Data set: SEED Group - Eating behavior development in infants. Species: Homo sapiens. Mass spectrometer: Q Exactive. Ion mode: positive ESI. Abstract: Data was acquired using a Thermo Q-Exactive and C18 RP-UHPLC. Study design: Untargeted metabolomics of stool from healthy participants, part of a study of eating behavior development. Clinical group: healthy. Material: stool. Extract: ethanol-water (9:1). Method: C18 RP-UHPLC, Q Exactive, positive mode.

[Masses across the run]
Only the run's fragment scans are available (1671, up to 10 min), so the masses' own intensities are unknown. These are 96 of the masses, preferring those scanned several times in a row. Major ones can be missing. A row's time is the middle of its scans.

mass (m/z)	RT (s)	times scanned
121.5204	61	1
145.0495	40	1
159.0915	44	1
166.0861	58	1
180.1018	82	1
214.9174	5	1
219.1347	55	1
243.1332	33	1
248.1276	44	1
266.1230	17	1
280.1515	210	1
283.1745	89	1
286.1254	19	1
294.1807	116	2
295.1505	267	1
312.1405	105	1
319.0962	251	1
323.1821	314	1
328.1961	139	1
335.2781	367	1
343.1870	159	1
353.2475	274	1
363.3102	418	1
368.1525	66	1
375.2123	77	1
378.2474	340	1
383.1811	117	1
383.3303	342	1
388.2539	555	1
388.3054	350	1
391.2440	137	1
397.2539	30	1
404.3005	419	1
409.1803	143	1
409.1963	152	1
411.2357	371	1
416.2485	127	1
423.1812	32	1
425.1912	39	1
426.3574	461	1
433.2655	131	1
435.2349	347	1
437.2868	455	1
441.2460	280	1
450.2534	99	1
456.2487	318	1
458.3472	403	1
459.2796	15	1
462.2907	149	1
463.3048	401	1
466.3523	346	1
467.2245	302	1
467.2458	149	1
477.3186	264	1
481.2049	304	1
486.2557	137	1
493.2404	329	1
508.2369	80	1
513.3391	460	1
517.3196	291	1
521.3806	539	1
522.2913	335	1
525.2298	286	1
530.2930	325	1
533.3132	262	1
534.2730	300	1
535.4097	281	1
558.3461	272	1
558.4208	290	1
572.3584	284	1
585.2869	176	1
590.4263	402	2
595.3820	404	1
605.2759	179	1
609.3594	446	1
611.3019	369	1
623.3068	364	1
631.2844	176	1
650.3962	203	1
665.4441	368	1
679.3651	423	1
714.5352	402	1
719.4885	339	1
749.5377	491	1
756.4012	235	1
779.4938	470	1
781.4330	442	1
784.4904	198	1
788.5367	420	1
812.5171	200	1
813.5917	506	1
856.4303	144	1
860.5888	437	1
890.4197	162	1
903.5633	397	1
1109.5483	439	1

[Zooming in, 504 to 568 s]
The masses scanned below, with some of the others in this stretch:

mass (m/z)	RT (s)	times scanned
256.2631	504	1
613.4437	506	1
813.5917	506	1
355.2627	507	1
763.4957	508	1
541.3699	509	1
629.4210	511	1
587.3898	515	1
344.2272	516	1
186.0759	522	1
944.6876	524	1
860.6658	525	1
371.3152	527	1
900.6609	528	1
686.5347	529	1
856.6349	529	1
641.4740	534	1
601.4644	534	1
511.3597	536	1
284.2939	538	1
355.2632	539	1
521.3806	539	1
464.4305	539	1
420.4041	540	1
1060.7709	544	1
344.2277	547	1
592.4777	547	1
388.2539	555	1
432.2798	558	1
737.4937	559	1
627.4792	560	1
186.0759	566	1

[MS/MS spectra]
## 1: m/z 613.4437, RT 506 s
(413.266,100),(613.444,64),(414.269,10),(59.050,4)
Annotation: [M+Na]+ of C36H62O6; a weak lead is cholic acid-C12:0, CCCCCCCCCCCC(=O)OC1CCC2(C)C(C1)CC(O)C1C2CC(O)C2(C)C(C(C)CCC(=O)O)CCC12 or something close to it. Likely class: Steroids and steroid derivatives.
Peak formulas, by exact mass: 59.050: C3H7O+; 413.266: C24H38NaO4+; 613.444: C36H62NaO6+ (precursor)

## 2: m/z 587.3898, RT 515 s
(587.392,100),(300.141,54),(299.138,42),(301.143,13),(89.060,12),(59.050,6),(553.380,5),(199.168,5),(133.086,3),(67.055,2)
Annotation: Formula candidates: C30H55N2O9+, score 0.35. Fragments with one fitting formula: 89.060 C4H9O2+, 59.050 C3H7O+.

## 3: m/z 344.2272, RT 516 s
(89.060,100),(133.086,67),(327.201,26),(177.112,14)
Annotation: C14H30O8, seen as [M+NH4]+; assigned to heptaethylene glycol, OCCOCCOCCOCCOCCOCCOCCO. Likely class: Organooxygen compounds.
Peak formulas, by exact mass: 89.060: C4H9O2+ (piece *CCOCCO); 177.112: C8H17O4+ (piece *CCOCCOCCOCCO); 327.201: C14H31O8+
Ranked candidates for C14H30O8 [M+NH4]+: 0.96 heptaethylene glycol, OCCOCCOCCOCCOCCOCCOCCO; 0.04 none of these

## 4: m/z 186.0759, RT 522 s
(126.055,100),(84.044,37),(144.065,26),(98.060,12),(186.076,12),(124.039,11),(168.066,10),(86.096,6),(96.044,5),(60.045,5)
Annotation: The ion is C8H12NO4+.
Peak formulas, by exact mass: 60.045: C2H6NO+; 84.044: C4H6NO+; 86.096: C5H12N+; 96.044: C5H6NO+; 98.060: C5H8NO+; 124.039: C6H6NO2+; 126.055: C6H8NO2+; 144.065: C6H10NO3+; 168.066: C8H10NO3+; 186.076: C8H12NO4+ (precursor)

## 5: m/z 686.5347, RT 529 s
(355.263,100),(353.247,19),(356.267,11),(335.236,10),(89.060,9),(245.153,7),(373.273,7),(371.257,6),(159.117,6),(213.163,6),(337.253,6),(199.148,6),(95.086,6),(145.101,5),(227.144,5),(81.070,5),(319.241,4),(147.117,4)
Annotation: Formula candidates: C42H72NO6+, score 0.82. Top candidate: [M+NH4]+ of C42H68O6. Under C42H72NO6+: peaks explained: 373.273 C24H37O3+, 371.257 C24H35O3+, 355.263 C24H35O2+, 353.247 C24H33O2+, 337.253 C24H33O+, 335.236 C24H31O+, 319.241 C24H31+, 245.153 C16H21O2+, 213.163 C16H21+, 199.148 C15H19+, 159.117 C12H15+, 147.117 C11H15+, 145.101 C11H13+, 95.086 C7H11+, 81.070 C6H9+.

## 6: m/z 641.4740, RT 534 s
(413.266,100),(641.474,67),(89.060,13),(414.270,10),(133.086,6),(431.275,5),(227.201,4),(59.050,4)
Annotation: C38H66NaO6+; most likely C38H66O6 as [M+Na]+. No structure assigned. This ion alone may not settle the call.
Peak formulas, by exact mass: 59.050: C3H7O+; 227.201: C14H27O2+; 413.266: C24H38NaO4+; 641.474: C38H66NaO6+ (precursor)

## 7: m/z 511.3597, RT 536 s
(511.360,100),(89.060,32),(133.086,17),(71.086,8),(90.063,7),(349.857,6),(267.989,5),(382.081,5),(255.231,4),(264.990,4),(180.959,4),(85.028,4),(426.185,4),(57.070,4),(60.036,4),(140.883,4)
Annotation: Tentative composition C27H52NaO7+. This ion alone may not settle the call.
Peak formulas, by exact mass: 57.070: C4H9+; 71.086: C5H11+; 85.028: C4H5O2+; 255.231: C16H31O2+; 511.360: C27H52NaO7+ (precursor)

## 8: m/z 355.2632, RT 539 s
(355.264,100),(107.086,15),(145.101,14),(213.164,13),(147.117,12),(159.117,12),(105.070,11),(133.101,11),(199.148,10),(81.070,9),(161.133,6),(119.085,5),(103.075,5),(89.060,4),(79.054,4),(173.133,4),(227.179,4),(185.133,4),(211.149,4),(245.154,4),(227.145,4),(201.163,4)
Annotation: C24H35O2+; most likely C24H38O4 as [M+H-2H2O]+. No structure assigned. Likely class: Steroids and steroid derivatives.
Peak formulas, by exact mass: 79.054: C6H7+; 81.070: C6H9+; 103.075: C5H11O2+; 105.070: C8H9+; 107.086: C8H11+; 119.085: C9H11+; 145.101: C11H13+; 147.117: C11H15+; 159.117: C12H15+; 161.133: C12H17+; 173.133: C13H17+; 185.133: C14H17+; 199.148: C15H19+; 201.163: C15H21+; 213.164: C16H21+; 227.179: C17H23+; 245.154: C16H21O2+; 355.264: C24H35O2+ (precursor)
Ranked candidates for C24H38O4 [M+H-2H2O]+: 0.19 Apocholic acid, CC(CCC(=O)O)C1CCC2=C3CCC4CC(O)CCC4(C)C3CC(O)C21C; 0.11 CC(CCC(=O)O)C1CCC2C3C(O)CC4CCC=CC4(C)C3CC(O)C12C; 0.70 none of these

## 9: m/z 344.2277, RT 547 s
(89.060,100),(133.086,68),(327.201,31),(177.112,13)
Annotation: C14H30O8, seen as [M+NH4]+; assigned to heptaethylene glycol, OCCOCCOCCOCCOCCOCCOCCO. Likely class: Organooxygen compounds.
Peak formulas, by exact mass: 89.060: C4H9O2+ (piece *CCOCCO); 177.112: C8H17O4+ (piece *CCOCCOCCOCCO); 327.201: C14H31O8+
Ranked candidates for C14H30O8 [M+NH4]+: 0.96 heptaethylene glycol, OCCOCCOCCOCCOCCOCCOCCO; 0.04 none of these

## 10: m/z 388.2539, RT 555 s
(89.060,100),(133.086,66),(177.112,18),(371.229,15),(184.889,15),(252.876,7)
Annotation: C16H34O9, seen as [M+NH4]+; assigned to Octaethylene glycol, OCCOCCOCCOCCOCCOCCOCCOCCO. Likely class: Organooxygen compounds.
Peak formulas, by exact mass: 89.060: C4H9O2+ (piece *CCOCCO); 177.112: C8H17O4+ (piece *CCOCCOCCOCCO); 371.229: C16H35O9+
Ranked candidates for C16H34O9 [M+NH4]+: 0.91 Octaethylene glycol, OCCOCCOCCOCCOCCOCCOCCOCCO; 0.09 none of these

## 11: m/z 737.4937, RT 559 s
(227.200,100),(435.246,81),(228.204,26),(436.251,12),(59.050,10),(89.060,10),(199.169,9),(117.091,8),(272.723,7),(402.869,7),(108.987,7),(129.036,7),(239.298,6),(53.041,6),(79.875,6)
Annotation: Tentative composition C40H74KO9+. This ion alone may not settle the call. Much of the strong signal is not assigned to this ion.

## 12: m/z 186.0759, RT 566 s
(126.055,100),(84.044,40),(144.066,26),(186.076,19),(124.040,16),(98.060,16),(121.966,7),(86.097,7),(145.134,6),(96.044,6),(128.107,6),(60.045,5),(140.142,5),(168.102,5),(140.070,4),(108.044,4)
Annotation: The ion is C8H12NO4+.
Peak formulas, by exact mass: 60.045: C2H6NO+; 84.044: C4H6NO+; 86.097: C5H12N+; 96.044: C5H6NO+; 98.060: C5H8NO+; 108.044: C6H6NO+; 124.040: C6H6NO2+; 126.055: C6H8NO2+; 140.070: C7H10NO2+; 144.066: C6H10NO3+; 186.076: C8H12NO4+ (precursor)
Ranked candidates: 0.06 CC(=O)NC1C2OCC(O2)C(O)C1O as [M+H-H2O]+; 0.05 N-acetylglucosamine, CC(=O)NC1C(O)OC(CO)C(O)C1O as [M+H-2H2O]+; 0.03 CC(=O)NC1=CC(O)C(CO)OC1O as [M+H-H2O]+; 0.86 none of these

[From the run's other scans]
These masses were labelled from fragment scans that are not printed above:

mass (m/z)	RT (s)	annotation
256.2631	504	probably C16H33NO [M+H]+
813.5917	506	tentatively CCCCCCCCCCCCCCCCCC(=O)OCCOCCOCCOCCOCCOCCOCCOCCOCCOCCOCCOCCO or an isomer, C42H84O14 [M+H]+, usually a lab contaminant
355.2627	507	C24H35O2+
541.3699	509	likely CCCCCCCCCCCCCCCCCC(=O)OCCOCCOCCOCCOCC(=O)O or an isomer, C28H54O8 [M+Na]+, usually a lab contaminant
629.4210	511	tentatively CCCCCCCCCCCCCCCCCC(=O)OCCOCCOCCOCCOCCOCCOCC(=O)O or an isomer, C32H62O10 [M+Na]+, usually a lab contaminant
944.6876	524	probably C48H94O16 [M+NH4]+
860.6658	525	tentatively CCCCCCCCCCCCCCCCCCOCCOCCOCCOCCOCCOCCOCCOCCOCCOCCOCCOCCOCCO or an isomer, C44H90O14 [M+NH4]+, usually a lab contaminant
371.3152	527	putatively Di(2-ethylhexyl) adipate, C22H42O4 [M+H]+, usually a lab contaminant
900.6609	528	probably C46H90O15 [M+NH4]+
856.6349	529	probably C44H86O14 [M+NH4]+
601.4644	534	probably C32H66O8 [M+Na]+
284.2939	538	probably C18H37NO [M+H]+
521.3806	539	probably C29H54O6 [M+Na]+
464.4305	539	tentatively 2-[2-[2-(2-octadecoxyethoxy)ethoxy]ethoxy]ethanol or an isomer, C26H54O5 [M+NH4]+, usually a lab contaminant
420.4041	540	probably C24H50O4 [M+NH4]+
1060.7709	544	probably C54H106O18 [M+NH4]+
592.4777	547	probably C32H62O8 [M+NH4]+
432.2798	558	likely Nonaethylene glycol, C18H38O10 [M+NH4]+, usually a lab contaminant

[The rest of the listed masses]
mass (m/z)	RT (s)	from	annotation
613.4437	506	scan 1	tentatively cholic acid-C12:0 or an isomer, C36H62O6 [M+Na]+
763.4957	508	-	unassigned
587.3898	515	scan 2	unassigned
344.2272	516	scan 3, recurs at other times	heptaethylene glycol, C14H30O8 [M+NH4]+, usually a lab contaminant (perhaps background, or a peak's tail)
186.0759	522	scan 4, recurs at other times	C8H12NO4+ (perhaps background, or a peak's tail)
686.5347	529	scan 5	unassigned
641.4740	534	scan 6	probably C38H66O6 [M+Na]+
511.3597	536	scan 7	tentatively C27H52NaO7+
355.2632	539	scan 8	probably C24H38O4 [M+H-2H2O]+
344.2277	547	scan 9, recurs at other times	heptaethylene glycol, C14H30O8 [M+NH4]+, usually a lab contaminant (perhaps background, or a peak's tail)
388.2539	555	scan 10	Octaethylene glycol, C16H34O9 [M+NH4]+, usually a lab contaminant
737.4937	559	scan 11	tentatively C40H74KO9+ (the spectrum may be mixed)
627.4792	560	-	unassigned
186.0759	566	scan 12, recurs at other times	C8H12NO4+ (perhaps background, or a peak's tail)